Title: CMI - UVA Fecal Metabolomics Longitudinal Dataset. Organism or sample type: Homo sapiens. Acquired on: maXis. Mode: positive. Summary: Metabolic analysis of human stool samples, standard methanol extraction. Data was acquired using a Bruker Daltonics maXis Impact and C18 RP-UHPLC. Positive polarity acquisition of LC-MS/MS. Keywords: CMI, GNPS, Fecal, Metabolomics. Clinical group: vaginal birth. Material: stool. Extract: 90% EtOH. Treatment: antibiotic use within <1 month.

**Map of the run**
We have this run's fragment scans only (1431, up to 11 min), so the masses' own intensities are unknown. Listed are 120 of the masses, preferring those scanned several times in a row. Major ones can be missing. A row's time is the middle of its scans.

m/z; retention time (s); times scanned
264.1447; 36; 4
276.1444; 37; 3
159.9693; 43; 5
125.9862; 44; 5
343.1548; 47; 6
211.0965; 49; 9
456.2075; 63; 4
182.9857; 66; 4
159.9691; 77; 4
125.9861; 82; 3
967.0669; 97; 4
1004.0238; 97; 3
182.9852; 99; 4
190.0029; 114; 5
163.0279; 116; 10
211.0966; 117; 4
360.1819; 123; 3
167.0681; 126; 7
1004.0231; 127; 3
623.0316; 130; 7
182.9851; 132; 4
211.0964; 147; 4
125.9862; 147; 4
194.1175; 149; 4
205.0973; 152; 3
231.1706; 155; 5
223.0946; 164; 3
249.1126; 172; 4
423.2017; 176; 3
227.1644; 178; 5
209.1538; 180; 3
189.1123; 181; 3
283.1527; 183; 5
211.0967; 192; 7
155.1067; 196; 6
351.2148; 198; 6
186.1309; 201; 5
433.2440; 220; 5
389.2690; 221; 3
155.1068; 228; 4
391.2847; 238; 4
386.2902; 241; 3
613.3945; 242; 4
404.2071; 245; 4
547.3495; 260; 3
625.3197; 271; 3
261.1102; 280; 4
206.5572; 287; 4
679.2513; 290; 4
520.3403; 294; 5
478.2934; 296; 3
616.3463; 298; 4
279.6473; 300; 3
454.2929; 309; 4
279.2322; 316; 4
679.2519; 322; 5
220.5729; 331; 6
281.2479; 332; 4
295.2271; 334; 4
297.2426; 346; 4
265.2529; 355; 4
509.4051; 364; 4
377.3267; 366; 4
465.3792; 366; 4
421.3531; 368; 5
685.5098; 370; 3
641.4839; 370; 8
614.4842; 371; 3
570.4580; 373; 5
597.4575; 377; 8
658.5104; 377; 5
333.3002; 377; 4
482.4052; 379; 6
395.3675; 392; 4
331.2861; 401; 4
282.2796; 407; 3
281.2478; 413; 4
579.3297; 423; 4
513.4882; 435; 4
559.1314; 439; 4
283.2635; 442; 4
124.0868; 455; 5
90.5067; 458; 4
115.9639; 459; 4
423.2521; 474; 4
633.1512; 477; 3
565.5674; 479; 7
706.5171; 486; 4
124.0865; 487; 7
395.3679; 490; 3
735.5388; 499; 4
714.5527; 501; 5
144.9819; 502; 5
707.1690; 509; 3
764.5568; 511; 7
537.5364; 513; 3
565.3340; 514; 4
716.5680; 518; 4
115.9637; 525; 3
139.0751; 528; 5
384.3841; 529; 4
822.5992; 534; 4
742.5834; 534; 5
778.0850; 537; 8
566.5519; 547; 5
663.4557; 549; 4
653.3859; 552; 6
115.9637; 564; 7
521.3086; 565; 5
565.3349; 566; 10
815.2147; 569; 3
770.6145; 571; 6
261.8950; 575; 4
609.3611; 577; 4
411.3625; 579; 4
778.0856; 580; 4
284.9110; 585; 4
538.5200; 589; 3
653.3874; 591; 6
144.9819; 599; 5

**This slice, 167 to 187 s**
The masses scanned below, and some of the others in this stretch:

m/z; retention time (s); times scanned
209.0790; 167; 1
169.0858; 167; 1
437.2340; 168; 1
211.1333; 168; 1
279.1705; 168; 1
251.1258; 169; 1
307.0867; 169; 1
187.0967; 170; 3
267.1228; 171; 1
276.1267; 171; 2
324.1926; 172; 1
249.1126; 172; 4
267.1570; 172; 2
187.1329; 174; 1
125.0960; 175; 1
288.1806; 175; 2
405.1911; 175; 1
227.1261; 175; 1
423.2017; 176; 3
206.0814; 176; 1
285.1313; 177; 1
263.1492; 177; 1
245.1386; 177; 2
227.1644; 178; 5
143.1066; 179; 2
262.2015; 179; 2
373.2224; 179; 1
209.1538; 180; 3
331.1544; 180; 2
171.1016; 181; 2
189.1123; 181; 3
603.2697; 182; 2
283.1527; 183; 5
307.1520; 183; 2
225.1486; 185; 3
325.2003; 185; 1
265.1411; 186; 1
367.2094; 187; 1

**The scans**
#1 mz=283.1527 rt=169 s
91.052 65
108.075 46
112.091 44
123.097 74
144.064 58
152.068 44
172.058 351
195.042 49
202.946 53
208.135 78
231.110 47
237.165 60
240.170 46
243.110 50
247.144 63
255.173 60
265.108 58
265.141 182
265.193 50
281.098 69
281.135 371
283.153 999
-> Precursor loses H2O to 265.141. Formula: undetermined. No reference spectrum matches.

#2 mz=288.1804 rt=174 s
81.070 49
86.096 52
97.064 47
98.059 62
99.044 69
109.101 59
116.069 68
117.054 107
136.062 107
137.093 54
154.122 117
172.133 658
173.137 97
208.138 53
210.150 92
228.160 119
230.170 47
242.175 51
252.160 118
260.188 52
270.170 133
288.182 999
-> Composition C14H26NO5+; not identified further. Confidence 0.99.
Assigned peaks:
- 81.070 = C6H9+
- 86.096 = C5H12N+
- 97.064 = C6H9O+ loss of C8H17NO4
- 98.059 = C5H8NO+ loss of C9H18O4
- 99.044 = C5H7O2+ loss of C9H19NO3
- 109.101 = C8H13+ loss of C6H13NO5
- 117.054 = C5H9O3+ loss of C9H17NO2
- 154.122 = C9H16NO+ loss of C5H10O4
- 172.133 = C9H18NO2+ loss of C5H8O3
- 228.160 = C12H22NO3+ loss of C2H4O2
- 242.175 = C13H24NO3+ loss of CH2O2
- 270.170 = C14H24NO4+ loss of H2O
- 288.182 = C14H26NO5+ (precursor)

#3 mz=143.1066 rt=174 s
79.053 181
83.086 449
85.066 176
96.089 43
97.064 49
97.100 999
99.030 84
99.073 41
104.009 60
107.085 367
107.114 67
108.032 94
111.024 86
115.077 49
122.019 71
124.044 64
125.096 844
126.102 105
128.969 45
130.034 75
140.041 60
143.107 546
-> Ion C8H15O2+, likely [M+H]+ of C8H14O2; structure open. This scan alone may not settle the call. Confidence 0.91.
Assigned peaks:
- 83.086 = C6H11+ loss of C2H4O2
- 97.064 = C6H9O+ loss of C2H6O
- 97.100 = C7H13+ loss of CH2O2
- 107.085 = C8H11+ loss of 2 H2O
- 125.096 = C8H13O+ loss of H2O
- 143.107 = C8H15O2+ (precursor)
Candidates for C8H14O2 [M+H]+, with the chance of each:
- gamma-Octanolactone, CCCCC1CCC(=O)O1 0.09
- CCCC1CCCC(=O)O1 0.04
- none of these 0.87

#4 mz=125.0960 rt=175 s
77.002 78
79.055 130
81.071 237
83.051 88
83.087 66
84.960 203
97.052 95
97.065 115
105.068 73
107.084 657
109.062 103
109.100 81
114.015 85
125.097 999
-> Comes out with scan 3, and together they fit one molecule, C8H14O2, as [M+H]+ there and [M+H-H2O]+ here. The ion is then C8H13O+.

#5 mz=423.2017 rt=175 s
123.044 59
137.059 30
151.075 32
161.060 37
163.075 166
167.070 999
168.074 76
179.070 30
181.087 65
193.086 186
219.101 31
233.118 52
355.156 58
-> [M+H]+ of C22H30O8; best candidate, uncertain: 5,5'-Dimethoxysecoisolariciresinol, COc1cc(CC(CO)C(CO)Cc2cc(OC)c(O)c(OC)c2)cc(OC)c1O. Confidence 0.55. Likely class: Dibenzylbutane lignans.
Assigned peaks:
- 123.044 = C7H7O2+
- 163.075 = C10H11O2+
- 167.070 = C9H11O3+
- 181.087 = C10H13O3+
- 193.086 = C11H13O3+
- 233.118 = C14H17O3+ loss of C8H14O5
Candidates for C22H30O8 [M+H]+, with the chance of each:
- 5,5'-Dimethoxysecoisolariciresinol, COc1cc(CC(CO)C(CO)Cc2cc(OC)c(O)c(OC)c2)cc(OC)c1O 0.55
- COc1cc(CC(O)C(O)CC(O)CCc2cc(OC)c(O)c(OC)c2)ccc1O 0.04
- none of these 0.41

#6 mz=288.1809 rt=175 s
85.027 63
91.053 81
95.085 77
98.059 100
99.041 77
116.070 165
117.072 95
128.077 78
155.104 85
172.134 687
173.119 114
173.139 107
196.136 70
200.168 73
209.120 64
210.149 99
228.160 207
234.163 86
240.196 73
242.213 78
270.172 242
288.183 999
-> Precursor loses C2H4O2 to 228.160. By mass alone: 95.085 C7H11+. Formula: undetermined. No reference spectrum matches.

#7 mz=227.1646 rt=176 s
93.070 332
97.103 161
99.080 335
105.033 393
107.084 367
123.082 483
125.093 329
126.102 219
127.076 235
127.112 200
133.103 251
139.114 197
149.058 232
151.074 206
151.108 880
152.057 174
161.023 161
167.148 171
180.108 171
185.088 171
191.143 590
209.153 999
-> Composition C13H23O3+; not identified further. Much of the strong signal is not assigned to this ion.

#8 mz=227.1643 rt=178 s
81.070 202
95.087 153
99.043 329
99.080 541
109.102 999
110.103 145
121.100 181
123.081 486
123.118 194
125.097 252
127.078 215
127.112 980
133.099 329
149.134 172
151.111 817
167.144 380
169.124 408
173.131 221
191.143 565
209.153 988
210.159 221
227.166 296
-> Ion C13H23O3+, likely [M+H]+ of C13H22O3; structure open. Confidence 0.90.
Assigned peaks:
- 81.070 = C6H9+ loss of C7H14O3
- 99.080 = C6H11O+ loss of C7H12O2
- 109.102 = C8H13+ loss of C5H10O3
- 127.112 = C8H15O+ loss of C5H8O2
- 151.111 = C10H15O+ loss of C3H8O2
- 173.131 = C13H17+ loss of 3 H2O
- 191.143 = C13H19O+ loss of 2 H2O
- 209.153 = C13H21O2+ loss of H2O
- 227.166 = C13H23O3+ (precursor)
Candidates for C13H22O3 [M+H]+, with the chance of each:
- 6,6-dimethyl-2,5,10-undecanetrione, CC(=O)CCCC(C)(C)C(=O)CCC(C)=O 0.19
- none of these 0.81

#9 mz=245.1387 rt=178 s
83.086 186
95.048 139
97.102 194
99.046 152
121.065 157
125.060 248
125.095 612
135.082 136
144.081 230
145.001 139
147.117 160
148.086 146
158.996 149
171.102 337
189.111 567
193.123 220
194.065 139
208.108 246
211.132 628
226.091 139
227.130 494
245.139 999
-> Tentative composition C12H21O5+.

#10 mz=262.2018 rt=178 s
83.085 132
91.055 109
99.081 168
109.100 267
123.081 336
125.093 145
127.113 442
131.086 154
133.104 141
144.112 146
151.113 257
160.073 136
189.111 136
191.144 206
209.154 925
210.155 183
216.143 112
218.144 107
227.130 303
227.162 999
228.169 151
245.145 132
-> Composition C13H28NO4+; not identified further. Another ion of the same compound would help confirm this.

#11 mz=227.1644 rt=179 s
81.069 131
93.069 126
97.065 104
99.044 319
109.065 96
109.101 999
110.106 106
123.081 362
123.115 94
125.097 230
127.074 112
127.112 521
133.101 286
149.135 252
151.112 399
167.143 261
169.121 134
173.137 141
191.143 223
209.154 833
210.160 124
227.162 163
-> Ion C13H23O3+, likely [M+H]+ of C13H22O3; structure open. Confidence 0.90.
Assigned peaks:
- 81.069 = C6H9+ loss of C7H14O3
- 93.069 = C7H9+ loss of C6H14O3
- 97.065 = C6H9O+ loss of C7H14O2
- 99.044 = C5H7O2+ loss of C8H16O
- 109.065 = C7H9O+ loss of C6H14O2
- 109.101 = C8H13+ loss of C5H10O3
- 127.074 = C7H11O2+ loss of C6H12O
- 127.112 = C8H15O+ loss of C5H8O2
- 133.101 = C10H13+
- 151.112 = C10H15O+ loss of C3H8O2
- 167.143 = C11H19O+ loss of C2H4O2
- 191.143 = C13H19O+ loss of 2 H2O
- 209.154 = C13H21O2+ loss of H2O
- 227.162 = C13H23O3+ (precursor)
Candidates for C13H22O3 [M+H]+, with the chance of each:
- 6,6-dimethyl-2,5,10-undecanetrione, CC(=O)CCCC(C)(C)C(=O)CCC(C)=O 0.19
- none of these 0.81

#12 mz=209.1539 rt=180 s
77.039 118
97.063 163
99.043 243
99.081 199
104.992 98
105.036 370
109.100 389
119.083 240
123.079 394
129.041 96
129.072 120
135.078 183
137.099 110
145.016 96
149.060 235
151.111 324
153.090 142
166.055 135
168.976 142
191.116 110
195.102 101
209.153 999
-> Composition C13H21O2+; not identified further.

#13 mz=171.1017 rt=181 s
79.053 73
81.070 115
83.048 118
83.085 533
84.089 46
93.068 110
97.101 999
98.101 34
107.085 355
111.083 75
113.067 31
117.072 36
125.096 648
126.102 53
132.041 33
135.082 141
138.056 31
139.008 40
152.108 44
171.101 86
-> Composition C9H15O3+; not identified further. This scan alone may not settle the call. Confidence 0.96.
Assigned peaks:
- 81.070 = C6H9+ loss of C3H6O3
- 83.085 = C6H11+ loss of C3H4O3
- 97.101 = C7H13+ loss of C2H2O3
- 107.085 = C8H11+ loss of CH2O2 + H2O
- 125.096 = C8H13O+ loss of CH2O2
- 171.101 = C9H15O3+ (precursor)
Candidates for C9H14O3 [M+H]+, with the chance of each:
- 3-butyl-3-methyloxolane-2,5-dione, CCCCC1(C)CC(=O)OC1=O 0.05
- 3,3,4,4-tetramethyloxane-2,6-dione, CC1(C)CC(=O)OC(=O)C1(C)C 0.04
- 3-methyl-3-propyloxane-2,6-dione, CCCC1(C)CCC(=O)OC1=O 0.03
- none of these 0.88

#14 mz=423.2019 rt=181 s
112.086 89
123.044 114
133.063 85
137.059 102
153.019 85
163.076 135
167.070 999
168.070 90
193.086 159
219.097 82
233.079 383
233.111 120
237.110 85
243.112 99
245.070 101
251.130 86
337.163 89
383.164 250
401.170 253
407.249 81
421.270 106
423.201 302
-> [M+H]+ of C22H30O8; best candidate, uncertain: 5,5'-Dimethoxysecoisolariciresinol, COc1cc(CC(CO)C(CO)Cc2cc(OC)c(O)c(OC)c2)cc(OC)c1O. This scan alone may not settle the call. Confidence 0.51.
Assigned peaks:
- 123.044 = C7H7O2+
- 137.059 = C8H9O2+
- 167.070 = C9H11O3+
- 193.086 = C11H13O3+
- 423.201 = C22H31O8+ (precursor)
Candidates for C22H30O8 [M+H]+, with the chance of each:
- 5,5'-Dimethoxysecoisolariciresinol, COc1cc(CC(CO)C(CO)Cc2cc(OC)c(O)c(OC)c2)cc(OC)c1O 0.51
- COc1cc(CC(O)C(O)CC(O)CCc2cc(OC)c(O)c(OC)c2)ccc1O 0.04
- none of these 0.45

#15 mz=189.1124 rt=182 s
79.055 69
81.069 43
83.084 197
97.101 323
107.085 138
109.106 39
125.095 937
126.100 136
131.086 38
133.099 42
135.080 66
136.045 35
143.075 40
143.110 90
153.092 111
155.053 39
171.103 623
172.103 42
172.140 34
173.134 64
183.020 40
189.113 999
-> [M+H]+ of C9H16O4; best candidate, uncertain: Azelaic acid, O=C(O)CCCCCCCC(=O)O. This scan alone may not settle the call. Confidence 0.64.
Assigned peaks:
- 79.055 = C6H7+
- 81.069 = C6H9+ loss of C3H8O4
- 97.101 = C7H13+ loss of C2H4O4
- 107.085 = C8H11+
- 125.095 = C8H13O+ loss of CH2O2 + H2O
- 135.080 = C9H11O+ loss of 3 H2O
- 153.092 = C9H13O2+ loss of 2 H2O
- 189.113 = C9H17O4+ (precursor)
Candidates for C9H16O4 [M+H]+, with the chance of each:
- Azelaic acid, O=C(O)CCCCCCCC(=O)O 0.64
- none of these 0.36

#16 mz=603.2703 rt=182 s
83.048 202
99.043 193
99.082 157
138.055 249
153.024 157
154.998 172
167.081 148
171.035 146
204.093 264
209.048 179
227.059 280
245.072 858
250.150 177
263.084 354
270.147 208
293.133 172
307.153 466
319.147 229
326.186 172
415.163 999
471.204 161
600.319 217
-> By mass alone: 167.081 C8H11N2O2+, 138.055 C7H8NO2+. Formula: undetermined. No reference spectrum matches.

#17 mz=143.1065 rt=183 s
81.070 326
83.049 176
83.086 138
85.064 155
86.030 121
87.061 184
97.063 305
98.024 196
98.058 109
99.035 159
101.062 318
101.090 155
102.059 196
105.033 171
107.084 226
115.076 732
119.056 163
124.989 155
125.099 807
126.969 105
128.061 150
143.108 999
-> Precursor loses C2H4 to 115.076, 2 H2O to 107.084, C2H4O2 to 83.086. By mass alone: 83.086 C6H11+, 83.049 C5H7O+. Formula: undetermined. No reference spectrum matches.

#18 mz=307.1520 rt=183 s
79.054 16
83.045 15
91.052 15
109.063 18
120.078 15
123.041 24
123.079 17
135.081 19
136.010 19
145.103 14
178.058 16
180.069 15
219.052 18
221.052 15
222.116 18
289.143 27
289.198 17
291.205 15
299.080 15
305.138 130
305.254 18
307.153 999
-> Tentative composition C15H24NaO5+. This scan alone may not settle the call.

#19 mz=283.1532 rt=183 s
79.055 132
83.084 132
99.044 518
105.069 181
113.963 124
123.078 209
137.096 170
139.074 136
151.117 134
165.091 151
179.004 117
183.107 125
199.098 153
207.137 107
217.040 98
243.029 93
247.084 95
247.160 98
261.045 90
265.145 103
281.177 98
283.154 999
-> Tentative composition C15H23O5+. This scan alone may not settle the call.

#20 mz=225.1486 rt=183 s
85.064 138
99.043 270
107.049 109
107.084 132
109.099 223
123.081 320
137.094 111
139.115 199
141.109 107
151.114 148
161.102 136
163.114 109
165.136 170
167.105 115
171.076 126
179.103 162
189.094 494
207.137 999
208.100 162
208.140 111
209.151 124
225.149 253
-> Composition C13H21O3+; not identified further. Much of the strong signal is not assigned to this ion.

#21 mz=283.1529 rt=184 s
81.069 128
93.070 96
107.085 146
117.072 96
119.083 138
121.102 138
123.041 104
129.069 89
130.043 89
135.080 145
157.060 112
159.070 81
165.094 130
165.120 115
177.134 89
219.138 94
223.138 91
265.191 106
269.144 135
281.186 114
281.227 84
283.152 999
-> Tentative composition C15H23O5+. This scan alone may not settle the call.

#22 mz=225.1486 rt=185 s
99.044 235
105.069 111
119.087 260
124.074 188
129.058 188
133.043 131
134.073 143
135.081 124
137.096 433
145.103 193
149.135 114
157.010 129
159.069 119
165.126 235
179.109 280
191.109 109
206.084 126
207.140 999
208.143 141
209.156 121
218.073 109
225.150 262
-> Composition C13H21O3+; not identified further.

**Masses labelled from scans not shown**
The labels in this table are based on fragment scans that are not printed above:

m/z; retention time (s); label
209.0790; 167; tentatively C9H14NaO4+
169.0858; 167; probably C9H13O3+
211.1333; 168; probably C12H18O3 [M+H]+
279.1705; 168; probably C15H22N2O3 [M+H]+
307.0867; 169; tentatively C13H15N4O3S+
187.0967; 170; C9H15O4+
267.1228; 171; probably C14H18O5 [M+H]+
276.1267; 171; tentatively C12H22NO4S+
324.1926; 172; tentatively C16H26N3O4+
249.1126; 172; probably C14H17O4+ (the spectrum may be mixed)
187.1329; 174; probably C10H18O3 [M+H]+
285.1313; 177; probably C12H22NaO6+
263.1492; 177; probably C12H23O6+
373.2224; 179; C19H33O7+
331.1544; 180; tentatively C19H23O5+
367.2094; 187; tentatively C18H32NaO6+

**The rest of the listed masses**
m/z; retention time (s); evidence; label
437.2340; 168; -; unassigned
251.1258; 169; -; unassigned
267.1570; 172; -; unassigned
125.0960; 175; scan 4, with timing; probably [M+H-H2O]+ of the molecule that gives 143.1066 (C8H14O2)
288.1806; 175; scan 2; C14H26NO5+
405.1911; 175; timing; probably [M+H-H2O]+ of the molecule that gives 423.2017 (tentatively 5,5'-Dimethoxysecoisolariciresinol)
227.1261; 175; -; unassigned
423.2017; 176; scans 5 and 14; tentatively 5,5'-Dimethoxysecoisolariciresinol, C22H30O8 [M+H]+
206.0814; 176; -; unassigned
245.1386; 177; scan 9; tentatively C12H21O5+
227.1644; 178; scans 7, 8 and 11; probably C13H22O3 [M+H]+
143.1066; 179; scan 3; probably C8H14O2 [M+H]+
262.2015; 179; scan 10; probably C13H28NO4+
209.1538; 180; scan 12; probably C13H21O2+
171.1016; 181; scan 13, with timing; probably [M+H-H2O]+ of the molecule that gives 189.1123 (tentatively Azelaic acid)
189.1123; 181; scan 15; tentatively Azelaic acid, C9H16O4 [M+H]+
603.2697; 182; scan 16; unassigned
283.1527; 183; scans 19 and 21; tentatively C15H23O5+
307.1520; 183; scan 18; tentatively C15H24NaO5+
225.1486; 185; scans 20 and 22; probably C13H21O3+ (the spectrum may be mixed)
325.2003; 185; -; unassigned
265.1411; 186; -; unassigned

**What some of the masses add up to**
- At 176 s, 2 masses probably come from one molecule, tentatively 5,5'-Dimethoxysecoisolariciresinol (C22H30O8): 423.2017 [M+H]+ and 405.1911 [M+H-H2O]+.
- At 179 s, 2 masses probably come from one molecule, C8H14O2: 143.1066 [M+H]+ and 125.0960 [M+H-H2O]+.
- At 181 s, 2 masses probably come from one molecule, tentatively Azelaic acid (C9H16O4): 189.1123 [M+H]+ and 171.1016 [M+H-H2O]+.